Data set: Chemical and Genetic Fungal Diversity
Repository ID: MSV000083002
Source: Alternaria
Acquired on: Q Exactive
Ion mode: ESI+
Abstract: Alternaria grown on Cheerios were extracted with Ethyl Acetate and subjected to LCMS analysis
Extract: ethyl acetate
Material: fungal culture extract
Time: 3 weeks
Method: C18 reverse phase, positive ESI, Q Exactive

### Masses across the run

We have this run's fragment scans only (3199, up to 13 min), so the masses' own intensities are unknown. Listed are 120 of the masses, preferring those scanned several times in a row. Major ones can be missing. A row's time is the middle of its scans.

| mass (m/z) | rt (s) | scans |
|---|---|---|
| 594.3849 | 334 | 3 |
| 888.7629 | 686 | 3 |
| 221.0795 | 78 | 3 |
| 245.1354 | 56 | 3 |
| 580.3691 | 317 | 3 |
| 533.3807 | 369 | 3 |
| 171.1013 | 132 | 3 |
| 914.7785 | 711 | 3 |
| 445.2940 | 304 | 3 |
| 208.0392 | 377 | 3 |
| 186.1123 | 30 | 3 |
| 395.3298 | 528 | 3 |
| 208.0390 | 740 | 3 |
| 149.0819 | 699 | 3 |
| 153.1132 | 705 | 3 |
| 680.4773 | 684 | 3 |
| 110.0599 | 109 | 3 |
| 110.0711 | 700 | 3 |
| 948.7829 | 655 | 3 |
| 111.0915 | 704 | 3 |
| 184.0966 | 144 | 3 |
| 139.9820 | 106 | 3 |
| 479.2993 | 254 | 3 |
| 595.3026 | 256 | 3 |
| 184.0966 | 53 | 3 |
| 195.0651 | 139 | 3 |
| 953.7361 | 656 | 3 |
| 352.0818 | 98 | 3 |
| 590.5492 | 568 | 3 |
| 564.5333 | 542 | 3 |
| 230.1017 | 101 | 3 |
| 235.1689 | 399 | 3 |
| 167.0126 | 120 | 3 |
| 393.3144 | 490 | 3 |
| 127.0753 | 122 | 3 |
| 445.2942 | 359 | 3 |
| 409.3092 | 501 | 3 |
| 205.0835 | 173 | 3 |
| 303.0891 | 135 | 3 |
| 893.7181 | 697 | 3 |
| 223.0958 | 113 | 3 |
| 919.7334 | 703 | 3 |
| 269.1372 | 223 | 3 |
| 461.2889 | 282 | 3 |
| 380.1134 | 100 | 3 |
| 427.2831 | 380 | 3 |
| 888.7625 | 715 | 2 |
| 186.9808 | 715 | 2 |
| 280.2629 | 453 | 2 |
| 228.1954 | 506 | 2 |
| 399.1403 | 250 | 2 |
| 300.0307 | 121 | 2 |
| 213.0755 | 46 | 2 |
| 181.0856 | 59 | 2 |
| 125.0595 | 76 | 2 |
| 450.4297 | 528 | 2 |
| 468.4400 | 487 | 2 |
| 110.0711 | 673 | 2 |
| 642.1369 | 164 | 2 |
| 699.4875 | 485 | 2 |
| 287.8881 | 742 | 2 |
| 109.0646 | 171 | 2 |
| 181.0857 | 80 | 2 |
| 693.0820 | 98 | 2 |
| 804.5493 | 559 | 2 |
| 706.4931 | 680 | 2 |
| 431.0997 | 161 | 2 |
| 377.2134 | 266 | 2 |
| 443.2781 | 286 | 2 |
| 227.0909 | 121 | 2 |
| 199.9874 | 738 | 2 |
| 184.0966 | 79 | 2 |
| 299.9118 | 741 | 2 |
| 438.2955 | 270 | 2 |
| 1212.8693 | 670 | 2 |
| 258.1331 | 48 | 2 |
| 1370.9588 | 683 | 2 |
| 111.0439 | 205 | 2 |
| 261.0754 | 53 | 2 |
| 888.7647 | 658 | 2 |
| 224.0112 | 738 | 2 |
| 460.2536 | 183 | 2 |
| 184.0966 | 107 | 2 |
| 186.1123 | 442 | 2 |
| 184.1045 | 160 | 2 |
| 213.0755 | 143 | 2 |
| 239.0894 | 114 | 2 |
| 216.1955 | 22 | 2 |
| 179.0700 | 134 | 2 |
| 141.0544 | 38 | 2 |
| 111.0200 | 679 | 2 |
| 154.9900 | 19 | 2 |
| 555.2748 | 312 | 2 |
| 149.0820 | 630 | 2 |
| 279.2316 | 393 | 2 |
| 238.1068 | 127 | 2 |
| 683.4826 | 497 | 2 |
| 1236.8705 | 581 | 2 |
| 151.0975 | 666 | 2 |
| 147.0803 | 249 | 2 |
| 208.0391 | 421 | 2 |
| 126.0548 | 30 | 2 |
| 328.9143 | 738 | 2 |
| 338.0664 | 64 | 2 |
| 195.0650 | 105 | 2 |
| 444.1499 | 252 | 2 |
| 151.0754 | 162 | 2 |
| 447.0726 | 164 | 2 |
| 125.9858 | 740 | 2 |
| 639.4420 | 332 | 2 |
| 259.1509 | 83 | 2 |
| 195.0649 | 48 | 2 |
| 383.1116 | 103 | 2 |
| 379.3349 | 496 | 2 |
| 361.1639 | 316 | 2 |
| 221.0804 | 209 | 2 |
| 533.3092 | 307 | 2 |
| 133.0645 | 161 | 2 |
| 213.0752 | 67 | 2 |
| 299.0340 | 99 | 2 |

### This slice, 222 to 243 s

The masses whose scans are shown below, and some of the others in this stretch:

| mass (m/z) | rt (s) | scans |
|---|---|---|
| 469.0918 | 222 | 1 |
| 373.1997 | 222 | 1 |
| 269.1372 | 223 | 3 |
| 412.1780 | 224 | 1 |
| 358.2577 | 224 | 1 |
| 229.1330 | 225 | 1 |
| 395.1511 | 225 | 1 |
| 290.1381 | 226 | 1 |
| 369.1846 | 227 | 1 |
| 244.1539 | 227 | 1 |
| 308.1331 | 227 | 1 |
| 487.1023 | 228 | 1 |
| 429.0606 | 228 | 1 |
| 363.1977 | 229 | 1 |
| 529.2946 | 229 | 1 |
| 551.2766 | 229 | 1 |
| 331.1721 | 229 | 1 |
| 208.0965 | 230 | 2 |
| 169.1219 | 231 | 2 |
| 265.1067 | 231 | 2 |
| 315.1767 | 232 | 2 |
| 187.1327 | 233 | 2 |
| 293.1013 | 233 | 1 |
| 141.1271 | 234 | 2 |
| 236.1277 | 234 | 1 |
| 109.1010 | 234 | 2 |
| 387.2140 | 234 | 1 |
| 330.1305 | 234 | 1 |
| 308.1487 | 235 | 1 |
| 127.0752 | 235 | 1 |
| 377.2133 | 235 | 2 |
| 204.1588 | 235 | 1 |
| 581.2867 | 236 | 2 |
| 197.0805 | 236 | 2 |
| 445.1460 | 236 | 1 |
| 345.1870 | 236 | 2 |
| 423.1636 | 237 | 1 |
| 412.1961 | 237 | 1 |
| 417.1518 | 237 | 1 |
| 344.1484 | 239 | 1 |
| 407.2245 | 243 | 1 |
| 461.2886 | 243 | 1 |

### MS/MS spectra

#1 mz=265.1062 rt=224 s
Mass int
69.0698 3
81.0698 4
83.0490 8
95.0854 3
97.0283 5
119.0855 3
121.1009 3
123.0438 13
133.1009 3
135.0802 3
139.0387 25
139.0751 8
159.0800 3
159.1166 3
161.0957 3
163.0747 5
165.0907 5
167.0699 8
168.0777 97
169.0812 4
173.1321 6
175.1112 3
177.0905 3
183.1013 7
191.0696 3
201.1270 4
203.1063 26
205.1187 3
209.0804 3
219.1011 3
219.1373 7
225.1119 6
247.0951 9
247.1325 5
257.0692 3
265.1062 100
The ion is C14H17O5+. Likely class: Pyrans.
Peaks:
  83.0490 C5H7O+ (loss of C9H10O4)
  97.0283 C5H5O2+ (loss of C9H12O3)
  123.0438 C7H7O2+ (loss of C7H10O3)
  139.0387 C7H7O3+ (loss of C7H10O2)
  139.0751 C8H11O2+ (loss of C6H6O3)
  163.0747 C10H11O2+ (loss of C4H6O3)
  165.0907 C10H13O2+ (loss of C4H4O3)
  167.0699 C9H11O3+ (loss of C5H6O2)
  168.0777 C9H12O3+•
  183.1013 C10H15O3+ (loss of C4H2O2)
  203.1063 C13H15O2+ (loss of CH2O3)
  265.1062 C14H17O5+ (precursor)

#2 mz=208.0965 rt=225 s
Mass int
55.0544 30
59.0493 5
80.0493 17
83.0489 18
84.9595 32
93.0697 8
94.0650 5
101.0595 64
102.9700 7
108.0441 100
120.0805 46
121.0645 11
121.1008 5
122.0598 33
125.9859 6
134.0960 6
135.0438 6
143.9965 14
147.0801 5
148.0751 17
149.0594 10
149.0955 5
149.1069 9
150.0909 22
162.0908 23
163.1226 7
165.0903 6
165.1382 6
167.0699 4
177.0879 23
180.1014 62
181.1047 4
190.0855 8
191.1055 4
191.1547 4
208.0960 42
The ion is C11H14NO3+.
Peaks:
  55.0544 C4H7+ (loss of C7H7NO3)
  59.0493 C3H7O+ (loss of C8H7NO2)
  80.0493 C5H6N+ (loss of C6H8O3)
  83.0489 C5H7O+ (loss of C6H7NO2)
  93.0697 C7H9+ (loss of C4H5NO3)
  94.0650 C6H8N+ (loss of C5H6O3)
  101.0595 C5H9O2+ (loss of C6H5NO)
  108.0441 C6H6NO+ (loss of C5H8O2)
  120.0805 C8H10N+ (loss of C3H4O3)
  121.0645 C8H9O+ (loss of C3H5NO2)
  121.1008 C9H13+ (loss of C2HNO3)
  122.0598 C7H8NO+ (loss of C4H6O2)
  134.0960 C9H12N+ (loss of C2H2O3)
  135.0438 C8H7O2+ (loss of C3H7NO)
  147.0801 C10H11O+ (loss of CH3NO2)
  148.0751 C9H10NO+ (loss of C2H4O2)
  149.0594 C9H9O2+ (loss of C2H5NO)
  149.0955 C10H13O+ (loss of CHNO2)
  150.0909 C9H12NO+ (loss of C2H2O2)
  162.0908 C10H12NO+ (loss of CH2O2)
  165.0903 C10H13O2+ (loss of HNCO)
  167.0699 C9H11O3+ (loss of C2H3N)
  180.1014 C10H14NO2+ (loss of CO)
  190.0855 C11H12NO2+ (loss of H2O)
  208.0960 C11H14NO3+ (precursor)
Possible structures (probability):
  6% 5-[2-formyl-5-(hydroxymethyl)pyrrol-1-yl]pentanoic acid, O=Cc1ccc(CO)n1CCCCC(=O)O as [M+H-H2O]+ (in silico)
  6% CC(C)C1C(=O)OCc2ccc(C=O)n21 as [M+H]+
  3% CC(CC(=O)O)Cn1c(C=O)ccc1CO as [M+H-H2O]+ (in silico)
  85% not listed

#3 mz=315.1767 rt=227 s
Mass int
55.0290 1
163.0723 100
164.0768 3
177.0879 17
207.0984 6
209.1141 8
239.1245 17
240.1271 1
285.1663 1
The ion is C12H23N6O4+. Another ion of the same compound would help confirm this.
Peaks:
  163.0723 C6H7N6+
  209.1141 C8H13N6O+ (loss of C4H10O3)
  239.1245 C9H15N6O2+ (loss of C3H8O2)

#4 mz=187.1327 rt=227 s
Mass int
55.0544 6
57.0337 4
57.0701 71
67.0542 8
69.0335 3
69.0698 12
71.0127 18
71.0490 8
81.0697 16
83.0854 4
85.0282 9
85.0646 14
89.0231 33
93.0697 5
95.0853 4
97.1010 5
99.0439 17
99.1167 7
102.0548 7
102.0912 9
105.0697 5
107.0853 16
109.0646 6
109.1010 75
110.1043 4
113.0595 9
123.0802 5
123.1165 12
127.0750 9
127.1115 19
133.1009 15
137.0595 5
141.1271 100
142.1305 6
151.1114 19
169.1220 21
The ion is C10H19O3+.
Peaks:
  55.0544 C4H7+ (loss of C6H12O3)
  57.0701 C4H9+ (loss of C6H10O3)
  67.0542 C5H7+ (loss of C5H12O3)
  69.0698 C5H9+ (loss of C5H10O3)
  71.0127 C3H3O2+ (loss of C7H16O)
  71.0490 C4H7O+ (loss of C6H12O2)
  81.0697 C6H9+ (loss of C4H10O3)
  83.0854 C6H11+ (loss of C4H8O3)
  85.0282 C4H5O2+ (loss of C6H14O)
  85.0646 C5H9O+ (loss of C5H10O2)
  89.0231 C3H5O3+ (loss of C7H14)
  93.0697 C7H9+
  97.1010 C7H13+ (loss of C3H6O3)
  99.0439 C5H7O2+ (loss of C5H12O)
  99.1167 C7H15+ (loss of C3H4O3)
  105.0697 C8H9+
  107.0853 C8H11+
  109.0646 C7H9O+
  109.1010 C8H13+ (loss of C2H6O3)
  113.0595 C6H9O2+ (loss of C4H10O)
  123.0802 C8H11O+
  123.1165 C9H15+ (loss of CH2O2 + H2O)
  127.0750 C7H11O2+ (loss of C3H8O)
  127.1115 C8H15O+ (loss of C2H4O2)
  133.1009 C10H13+ (loss of 3 H2O)
  141.1271 C9H17O+ (loss of CH2O2)
  151.1114 C10H15O+ (loss of 2 H2O)
  169.1220 C10H17O2+ (loss of H2O)

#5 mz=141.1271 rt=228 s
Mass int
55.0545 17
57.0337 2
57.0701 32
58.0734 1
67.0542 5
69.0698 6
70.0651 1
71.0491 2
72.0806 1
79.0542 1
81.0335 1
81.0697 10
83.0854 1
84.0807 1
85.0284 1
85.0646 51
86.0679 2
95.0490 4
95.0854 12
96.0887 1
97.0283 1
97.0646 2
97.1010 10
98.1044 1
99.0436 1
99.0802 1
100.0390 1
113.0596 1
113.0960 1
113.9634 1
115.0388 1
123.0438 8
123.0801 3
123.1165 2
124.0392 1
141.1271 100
The ion is C9H17O+.
Peaks:
  55.0545 C4H7+ (loss of C5H10O)
  57.0701 C4H9+ (loss of C5H8O)
  67.0542 C5H7+ (loss of C4H10O)
  69.0698 C5H9+ (loss of C4H8O)
  71.0491 C4H7O+ (loss of C5H10)
  81.0697 C6H9+ (loss of C3H8O)
  85.0646 C5H9O+ (loss of C4H8)
  95.0854 C7H11+ (loss of C2H6O)
  97.1010 C7H13+ (loss of C2H4O)
  123.1165 C9H15+ (loss of H2O)
  141.1271 C9H17O+ (precursor)

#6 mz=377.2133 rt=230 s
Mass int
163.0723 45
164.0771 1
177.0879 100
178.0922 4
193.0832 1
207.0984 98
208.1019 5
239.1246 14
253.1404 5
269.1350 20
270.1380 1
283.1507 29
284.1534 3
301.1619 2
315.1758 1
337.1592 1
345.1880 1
[M+H]+ of C14H28N6O6; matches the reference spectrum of COCN(CO)c1nc(N(COC)COC)nc(N(COC)COC)n1.
Peaks:
  163.0723 C6H7N6+
  177.0879 C7H9N6+
  207.0984 C8H11N6O+
  283.1507 C11H19N6O3+
  301.1619 C11H21N6O4+ (loss of C3H8O2)

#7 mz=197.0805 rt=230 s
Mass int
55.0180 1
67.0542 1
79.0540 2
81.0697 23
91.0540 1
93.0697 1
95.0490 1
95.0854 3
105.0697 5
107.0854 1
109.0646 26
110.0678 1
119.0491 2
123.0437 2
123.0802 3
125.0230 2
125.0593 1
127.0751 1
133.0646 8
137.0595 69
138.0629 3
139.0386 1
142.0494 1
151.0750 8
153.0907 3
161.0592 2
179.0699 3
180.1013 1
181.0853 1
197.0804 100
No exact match. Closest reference: Terrein, CCCC1CC(=O)C(=O)C1=O ([M+H]+ 155.0703), shifted by +42.0106 (+C2H2O). Formula C10H12O4, [M+H]+. Reads as an acetyl group added. Treat the relationship as a lead only.
Peaks:
  79.0540 C6H7+ (loss of C4H6O4)
  81.0697 C6H9+ (loss of C4H4O4)
  91.0540 C7H7+ (loss of C3H6O4)
  93.0697 C7H9+ (loss of C3H4O4)
  95.0490 C6H7O+ (loss of C4H6O3)
  109.0646 C7H9O+ (loss of C3H4O3)
  119.0491 C8H7O+ (loss of C2H6O3)
  123.0802 C8H11O+ (loss of C2H2O3)
  127.0751 C7H11O2+ (loss of C3H2O2)
  133.0646 C9H9O+ (loss of CH2O2 + H2O)
  137.0595 C8H9O2+ (loss of C2H4O2)
  151.0750 C9H11O2+ (loss of CH2O2)
  161.0592 C10H9O2+ (loss of 2 H2O)
  179.0699 C10H11O3+ (loss of H2O)
  197.0804 C10H13O4+ (precursor)

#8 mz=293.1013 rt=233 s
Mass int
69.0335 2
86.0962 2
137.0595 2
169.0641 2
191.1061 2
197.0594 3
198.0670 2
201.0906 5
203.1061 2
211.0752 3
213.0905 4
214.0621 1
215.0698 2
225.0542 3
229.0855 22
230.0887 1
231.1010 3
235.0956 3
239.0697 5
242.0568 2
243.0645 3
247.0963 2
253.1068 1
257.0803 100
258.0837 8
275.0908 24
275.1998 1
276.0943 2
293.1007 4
C15H16O6, seen as [M+H]+. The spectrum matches Altenuene, COc1cc(O)c2c(c1)C1=CC(O)C(O)CC1(C)OC2=O (MSI level 2). Isomers are not excluded. Belongs to Organoheterocyclic compounds > Benzopyrans.
Peaks:
  69.0335 C4H5O+
  169.0641 C12H9O+ (loss of C3H8O5)
  191.1061 C12H15O2+ (loss of C3H2O4)
  197.0594 C13H9O2+
  201.0906 C13H13O2+ (loss of C2H4O4)
  203.1061 C13H15O2+ (loss of C2H2O4)
  211.0752 C14H11O2+
  213.0905 C14H13O2+ (loss of CH4O4)
  215.0698 C13H11O3+ (loss of C2H6O3)
  225.0542 C14H9O3+
  229.0855 C14H13O3+ (loss of CH2O2 + H2O)
  231.1010 C14H15O3+ (loss of CH2O3)
  239.0697 C15H11O3+ (loss of 3 H2O)
  257.0803 C15H13O4+ (loss of 2 H2O)
  275.0908 C15H15O5+ (loss of H2O)
  293.1007 C15H17O6+ (precursor)

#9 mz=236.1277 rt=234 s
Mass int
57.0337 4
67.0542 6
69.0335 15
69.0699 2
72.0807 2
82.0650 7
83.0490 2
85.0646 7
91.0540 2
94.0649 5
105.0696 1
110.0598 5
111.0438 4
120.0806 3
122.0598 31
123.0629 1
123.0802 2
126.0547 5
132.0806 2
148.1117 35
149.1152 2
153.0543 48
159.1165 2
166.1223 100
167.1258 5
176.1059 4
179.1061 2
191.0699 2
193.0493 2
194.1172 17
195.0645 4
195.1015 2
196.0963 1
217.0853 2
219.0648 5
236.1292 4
The ion is C13H18NO3+.
Peaks:
  67.0542 C5H7+ (loss of C8H11NO3)
  69.0335 C4H5O+ (loss of C9H13NO2)
  82.0650 C5H8N+ (loss of C8H10O3)
  85.0646 C5H9O+ (loss of C8H9NO2)
  94.0649 C6H8N+ (loss of C7H10O3)
  110.0598 C6H8NO+ (loss of C7H10O2)
  111.0438 C6H7O2+ (loss of C7H11NO)
  122.0598 C7H8NO+ (loss of C6H10O2)
  126.0547 C6H8NO2+ (loss of C7H10O)
  148.1117 C10H14N+ (loss of C3H4O3)
  153.0543 C8H9O3+ (loss of C5H9N)
  166.1223 C10H16NO+ (loss of C3H2O2)
  194.1172 C11H16NO2+ (loss of C2H2O)
  236.1292 C13H18NO3+ (precursor)

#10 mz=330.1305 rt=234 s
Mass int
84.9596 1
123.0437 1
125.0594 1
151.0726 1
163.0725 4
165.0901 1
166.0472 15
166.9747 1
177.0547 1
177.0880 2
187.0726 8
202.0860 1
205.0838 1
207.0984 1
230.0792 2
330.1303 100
C16H21NNaO5+; most likely C16H21NO5 as [M+Na]+. No structure assigned.
Peaks:
  123.0437 C7H7O2+
  151.0726 C7H12NaO2+ (loss of C9H9NO3)
  163.0725 C8H12NaO2+ (loss of C8H9NO3)
  165.0901 C10H13O2+ (loss of C6H8NNaO3)
  166.0472 C6H9NNaO3+ (loss of C10H12O2)
  177.0547 C10H9O3+ (loss of C6H12NNaO2)
  177.0880 C9H14NaO2+ (loss of C7H7NO3)
  187.0726 C10H12NaO2+ (loss of C6H9NO3)
  202.0860 C12H12NO2+ (loss of C4H9NaO3)
  205.0838 C10H14NaO3+ (loss of C6H7NO2)
  207.0984 C10H16NaO3+ (loss of C6H5NO2)
  230.0792 C11H13NNaO3+ (loss of C5H8O2)
  330.1303 C16H21NNaO5+ (precursor)

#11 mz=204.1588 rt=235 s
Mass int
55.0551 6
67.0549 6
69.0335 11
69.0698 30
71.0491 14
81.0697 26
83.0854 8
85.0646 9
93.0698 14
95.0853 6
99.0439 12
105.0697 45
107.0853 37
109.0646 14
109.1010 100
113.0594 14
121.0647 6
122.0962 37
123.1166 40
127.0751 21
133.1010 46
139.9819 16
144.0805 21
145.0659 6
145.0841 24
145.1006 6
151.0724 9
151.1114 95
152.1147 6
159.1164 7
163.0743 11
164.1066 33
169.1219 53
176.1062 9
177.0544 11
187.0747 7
The ion is C10H22NO3+.
Peaks:
  67.0549 C5H7+
  69.0335 C4H5O+
  69.0698 C5H9+ (loss of C5H13NO3)
  71.0491 C4H7O+ (loss of C6H15NO2)
  81.0697 C6H9+
  83.0854 C6H11+ (loss of C4H11NO3)
  85.0646 C5H9O+ (loss of C5H13NO2)
  93.0698 C7H9+
  95.0853 C7H11+
  99.0439 C5H7O2+
  105.0697 C8H9+
  107.0853 C8H11+
  109.0646 C7H9O+
  109.1010 C8H13+
  123.1166 C9H15+
  127.0751 C7H11O2+
  133.1010 C10H13+
  151.1114 C10H15O+ (loss of 2 H2O + NH3)
  169.1219 C10H17O2+ (loss of H2O + NH3)

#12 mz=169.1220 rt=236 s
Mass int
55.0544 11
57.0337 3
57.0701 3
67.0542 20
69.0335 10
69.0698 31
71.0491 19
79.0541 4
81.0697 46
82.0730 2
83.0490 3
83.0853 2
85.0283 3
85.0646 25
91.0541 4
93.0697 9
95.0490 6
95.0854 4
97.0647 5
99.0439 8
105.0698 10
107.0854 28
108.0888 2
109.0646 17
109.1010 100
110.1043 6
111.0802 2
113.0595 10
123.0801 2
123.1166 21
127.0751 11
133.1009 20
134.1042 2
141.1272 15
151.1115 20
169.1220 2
The ion is C10H17O2+. Possibly formed in the source.
Peaks:
  55.0544 C4H7+ (loss of C6H10O2)
  67.0542 C5H7+ (loss of C5H10O2)
  69.0335 C4H5O+ (loss of C6H12O)
  69.0698 C5H9+ (loss of C5H8O2)
  71.0491 C4H7O+ (loss of C6H10O)
  79.0541 C6H7+ (loss of C4H10O2)
  81.0697 C6H9+ (loss of C4H8O2)
  85.0646 C5H9O+ (loss of C5H8O)
  93.0697 C7H9+ (loss of C3H8O2)
  95.0490 C6H7O+ (loss of C4H10O)
  97.0647 C6H9O+ (loss of C4H8O)
  99.0439 C5H7O2+ (loss of C5H10)
  105.0698 C8H9+
  107.0854 C8H11+ (loss of C2H6O2)
  109.0646 C7H9O+ (loss of C3H8O)
  109.1010 C8H13+ (loss of C2H4O2)
  113.0595 C6H9O2+ (loss of C4H8)
  123.1166 C9H15+ (loss of CH2O2)
  127.0751 C7H11O2+ (loss of C3H6)
  133.1009 C10H13+ (loss of 2 H2O)
  141.1272 C9H17O+ (loss of CO)
  151.1115 C10H15O+ (loss of H2O)
  169.1220 C10H17O2+ (precursor)

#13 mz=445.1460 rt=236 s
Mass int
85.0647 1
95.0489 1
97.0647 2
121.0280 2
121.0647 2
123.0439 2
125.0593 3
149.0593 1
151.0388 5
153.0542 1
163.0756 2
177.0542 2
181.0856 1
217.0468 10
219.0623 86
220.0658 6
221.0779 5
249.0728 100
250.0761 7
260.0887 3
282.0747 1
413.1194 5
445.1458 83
C21H26NaO9+; most likely C21H26O9 as [M+Na]+. No structure assigned.
Peaks:
  151.0388 C8H7O3+
  217.0468 C10H10NaO4+
  219.0623 C10H12NaO4+
  221.0779 C10H14NaO4+
  249.0728 C11H14NaO5+ (loss of C10H12O4)
  413.1194 C20H22NaO8+ (loss of CH4O)
  445.1458 C21H26NaO9+ (precursor)

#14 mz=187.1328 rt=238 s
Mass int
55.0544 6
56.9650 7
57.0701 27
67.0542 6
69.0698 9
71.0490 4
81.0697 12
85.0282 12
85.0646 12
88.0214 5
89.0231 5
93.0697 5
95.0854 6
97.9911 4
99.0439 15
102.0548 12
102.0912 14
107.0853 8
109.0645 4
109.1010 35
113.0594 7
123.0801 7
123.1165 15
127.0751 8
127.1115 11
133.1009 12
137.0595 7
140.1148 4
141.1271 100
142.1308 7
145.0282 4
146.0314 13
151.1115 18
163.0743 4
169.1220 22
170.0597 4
C10H19O3+; most likely C10H18O3 as [M+H]+. No structure assigned.
Peaks:
  55.0544 C4H7+ (loss of C6H12O3)
  57.0701 C4H9+ (loss of C6H10O3)
  67.0542 C5H7+ (loss of C5H12O3)
  69.0698 C5H9+ (loss of C5H10O3)
  71.0490 C4H7O+ (loss of C6H12O2)
  81.0697 C6H9+ (loss of C4H10O3)
  85.0282 C4H5O2+ (loss of C6H14O)
  85.0646 C5H9O+ (loss of C5H10O2)
  89.0231 C3H5O3+ (loss of C7H14)
  93.0697 C7H9+
  95.0854 C7H11+ (loss of C3H8O3)
  99.0439 C5H7O2+ (loss of C5H12O)
  107.0853 C8H11+
  109.0645 C7H9O+
  109.1010 C8H13+ (loss of C2H6O3)
  113.0594 C6H9O2+ (loss of C4H10O)
  123.0801 C8H11O+
  123.1165 C9H15+ (loss of CH2O2 + H2O)
  127.0751 C7H11O2+ (loss of C3H8O)
  127.1115 C8H15O+ (loss of C2H4O2)
  133.1009 C10H13+ (loss of 3 H2O)
  141.1271 C9H17O+ (loss of CH2O2)
  151.1115 C10H15O+ (loss of 2 H2O)
  169.1220 C10H17O2+ (loss of H2O)

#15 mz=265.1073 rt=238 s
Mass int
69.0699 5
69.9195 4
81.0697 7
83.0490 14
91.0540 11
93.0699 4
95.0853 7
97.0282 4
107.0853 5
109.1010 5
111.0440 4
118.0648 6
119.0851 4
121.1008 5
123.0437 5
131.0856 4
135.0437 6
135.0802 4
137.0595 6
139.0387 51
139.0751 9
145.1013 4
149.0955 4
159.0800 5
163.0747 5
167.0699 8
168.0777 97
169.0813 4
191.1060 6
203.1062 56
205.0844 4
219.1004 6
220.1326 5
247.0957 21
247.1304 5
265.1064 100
The ion is C14H17O5+.
Peaks:
  69.0699 C5H9+ (loss of C9H8O5)
  81.0697 C6H9+ (loss of C8H8O5)
  83.0490 C5H7O+ (loss of C9H10O4)
  91.0540 C7H7+ (loss of C7H10O5)
  93.0699 C7H9+ (loss of C7H8O5)
  95.0853 C7H11+ (loss of C7H6O5)
  97.0282 C5H5O2+ (loss of C9H12O3)
  107.0853 C8H11+ (loss of C6H6O5)
  109.1010 C8H13+ (loss of C6H4O5)
  111.0440 C6H7O2+ (loss of C8H10O3)
  121.1008 C9H13+ (loss of C5H4O5)
  123.0437 C7H7O2+ (loss of C7H10O3)
  135.0437 C8H7O2+ (loss of C6H10O3)
  135.0802 C9H11O+ (loss of C5H6O4)
  137.0595 C8H9O2+ (loss of C6H8O3)
  139.0387 C7H7O3+ (loss of C7H10O2)
  139.0751 C8H11O2+ (loss of C6H6O3)
  149.0955 C10H13O+ (loss of C4H4O4)
  159.0800 C11H11O+ (loss of C3H6O4)
  163.0747 C10H11O2+ (loss of C4H6O3)
  167.0699 C9H11O3+ (loss of C5H6O2)
  168.0777 C9H12O3+•
  191.1060 C12H15O2+ (loss of C2H2O3)
  203.1062 C13H15O2+ (loss of CH2O3)
  219.1004 C13H15O3+ (loss of CH2O2)
  247.0957 C14H15O4+ (loss of H2O)
  265.1064 C14H17O5+ (precursor)

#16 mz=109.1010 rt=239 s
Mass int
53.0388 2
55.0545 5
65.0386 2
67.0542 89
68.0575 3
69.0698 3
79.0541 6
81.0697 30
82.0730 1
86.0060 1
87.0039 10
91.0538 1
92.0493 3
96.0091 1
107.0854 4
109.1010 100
The ion is C8H13+.
Peaks:
  55.0545 C4H7+ (loss of C4H6)
  67.0542 C5H7+ (loss of C3H6)
  79.0541 C6H7+ (loss of C2H6)
  81.0697 C6H9+ (loss of C2H4)
  109.1010 C8H13+ (precursor)

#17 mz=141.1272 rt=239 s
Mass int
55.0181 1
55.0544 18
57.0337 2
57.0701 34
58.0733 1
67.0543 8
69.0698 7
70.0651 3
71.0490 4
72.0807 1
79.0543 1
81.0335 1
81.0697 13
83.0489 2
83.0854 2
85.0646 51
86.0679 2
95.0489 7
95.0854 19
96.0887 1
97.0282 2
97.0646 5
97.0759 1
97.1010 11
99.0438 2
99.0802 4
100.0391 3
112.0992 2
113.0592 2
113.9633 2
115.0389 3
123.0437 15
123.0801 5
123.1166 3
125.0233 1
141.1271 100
The ion is C9H17O+.
Peaks:
  55.0544 C4H7+ (loss of C5H10O)
  57.0337 C3H5O+ (loss of C6H12)
  57.0701 C4H9+ (loss of C5H8O)
  67.0543 C5H7+ (loss of C4H10O)
  69.0698 C5H9+ (loss of C4H8O)
  71.0490 C4H7O+ (loss of C5H10)
  81.0697 C6H9+ (loss of C3H8O)
  83.0854 C6H11+ (loss of C3H6O)
  85.0646 C5H9O+ (loss of C4H8)
  95.0854 C7H11+ (loss of C2H6O)
  97.0646 C6H9O+ (loss of C3H8)
  97.1010 C7H13+ (loss of C2H4O)
  99.0802 C6H11O+ (loss of C3H6)
  123.1166 C9H15+ (loss of H2O)
  141.1271 C9H17O+ (precursor)

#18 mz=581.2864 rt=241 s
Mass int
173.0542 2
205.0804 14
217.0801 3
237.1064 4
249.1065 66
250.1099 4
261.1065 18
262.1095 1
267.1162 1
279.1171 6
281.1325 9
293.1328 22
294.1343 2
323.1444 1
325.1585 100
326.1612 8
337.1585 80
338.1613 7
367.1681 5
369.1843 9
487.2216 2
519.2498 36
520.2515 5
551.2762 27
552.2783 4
Best formula C31H38F2N6OS as [M+H]+; not identified further.
Peaks:
  205.0804 C8H14FN2OS+
  249.1065 C18H14F+
  261.1065 C19H14F+
  369.1843 C19H25N6S+
  551.2762 C30H37F2N6S+ (loss of CH2O)

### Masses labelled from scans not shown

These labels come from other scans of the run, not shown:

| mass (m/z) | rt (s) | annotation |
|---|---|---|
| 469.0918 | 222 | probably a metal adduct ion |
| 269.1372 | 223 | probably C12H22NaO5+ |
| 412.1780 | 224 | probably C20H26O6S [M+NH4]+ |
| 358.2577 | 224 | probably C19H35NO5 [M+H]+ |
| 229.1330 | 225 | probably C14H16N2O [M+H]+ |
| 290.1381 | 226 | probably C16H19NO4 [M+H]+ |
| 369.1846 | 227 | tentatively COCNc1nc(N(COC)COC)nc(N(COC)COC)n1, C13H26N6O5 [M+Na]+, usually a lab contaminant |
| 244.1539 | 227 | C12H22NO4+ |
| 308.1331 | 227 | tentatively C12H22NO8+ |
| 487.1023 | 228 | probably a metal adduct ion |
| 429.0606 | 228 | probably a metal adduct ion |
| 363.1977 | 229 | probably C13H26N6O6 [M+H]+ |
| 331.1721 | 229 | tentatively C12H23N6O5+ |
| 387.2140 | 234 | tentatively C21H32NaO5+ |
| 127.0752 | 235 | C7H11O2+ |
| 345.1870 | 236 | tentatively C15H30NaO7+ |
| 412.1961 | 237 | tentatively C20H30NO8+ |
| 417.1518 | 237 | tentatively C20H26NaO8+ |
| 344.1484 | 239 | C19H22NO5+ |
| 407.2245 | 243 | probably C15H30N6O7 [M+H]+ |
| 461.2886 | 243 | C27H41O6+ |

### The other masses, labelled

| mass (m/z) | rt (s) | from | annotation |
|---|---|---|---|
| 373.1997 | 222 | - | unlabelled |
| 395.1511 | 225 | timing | probably [M+H]+ of the molecule that gives 412.1780 (C20H26O6S) |
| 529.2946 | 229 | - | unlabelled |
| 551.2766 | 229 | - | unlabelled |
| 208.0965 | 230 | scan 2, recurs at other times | C11H14NO3+ (perhaps background, or a peak's tail) |
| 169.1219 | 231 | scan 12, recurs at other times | C10H17O2+ (perhaps background, or a peak's tail) |
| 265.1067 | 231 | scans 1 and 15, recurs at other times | C14H17O5+ (perhaps background, or a peak's tail) |
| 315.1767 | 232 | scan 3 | probably C12H23N6O4+ |
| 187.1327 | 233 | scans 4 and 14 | probably C10H18O3 [M+H]+ |
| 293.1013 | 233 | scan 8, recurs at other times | putatively Altenuene, C15H16O6 [M+H]+ (perhaps background, or a peak's tail) |
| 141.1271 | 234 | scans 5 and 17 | C9H17O+ |
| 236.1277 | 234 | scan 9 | C13H18NO3+ |
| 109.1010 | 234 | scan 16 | C8H13+ |
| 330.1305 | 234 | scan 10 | probably C16H21NO5 [M+Na]+ |
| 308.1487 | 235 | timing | probably [M+H]+ of the molecule that gives 330.1305 (C16H21NO5) |
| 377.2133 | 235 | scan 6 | putatively COCN(CO)c1nc(N(COC)COC)nc(N(COC)COC)n1, C14H28N6O6 [M+H]+, usually a lab contaminant |
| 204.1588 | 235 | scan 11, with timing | probably [M+NH4]+ of the molecule that gives 187.1327 (C10H18O3) |
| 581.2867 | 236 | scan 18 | probably C31H38F2N6OS [M+H]+ |
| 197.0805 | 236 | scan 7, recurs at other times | probably C10H12O4 [M+H]+ (perhaps background, or a peak's tail) |
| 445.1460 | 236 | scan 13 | probably C21H26O9 [M+Na]+ |
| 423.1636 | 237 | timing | probably [M+H]+ of the molecule that gives 445.1460 (C21H26O9) |

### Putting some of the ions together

- At 224 s, 2 masses probably come from one molecule, C20H26O6S: 412.1780 [M+NH4]+ and 395.1511 [M+H]+.
- At 233 s, 2 masses probably come from one molecule, C10H18O3: 187.1327 [M+H]+ and 204.1588 [M+NH4]+.
- At 234 s, 2 masses probably come from one molecule, C16H21NO5: 330.1305 [M+Na]+ and 308.1487 [M+H]+.
- At 236 s, 2 masses probably come from one molecule, C21H26O9: 445.1460 [M+Na]+ and 423.1636 [M+H]+.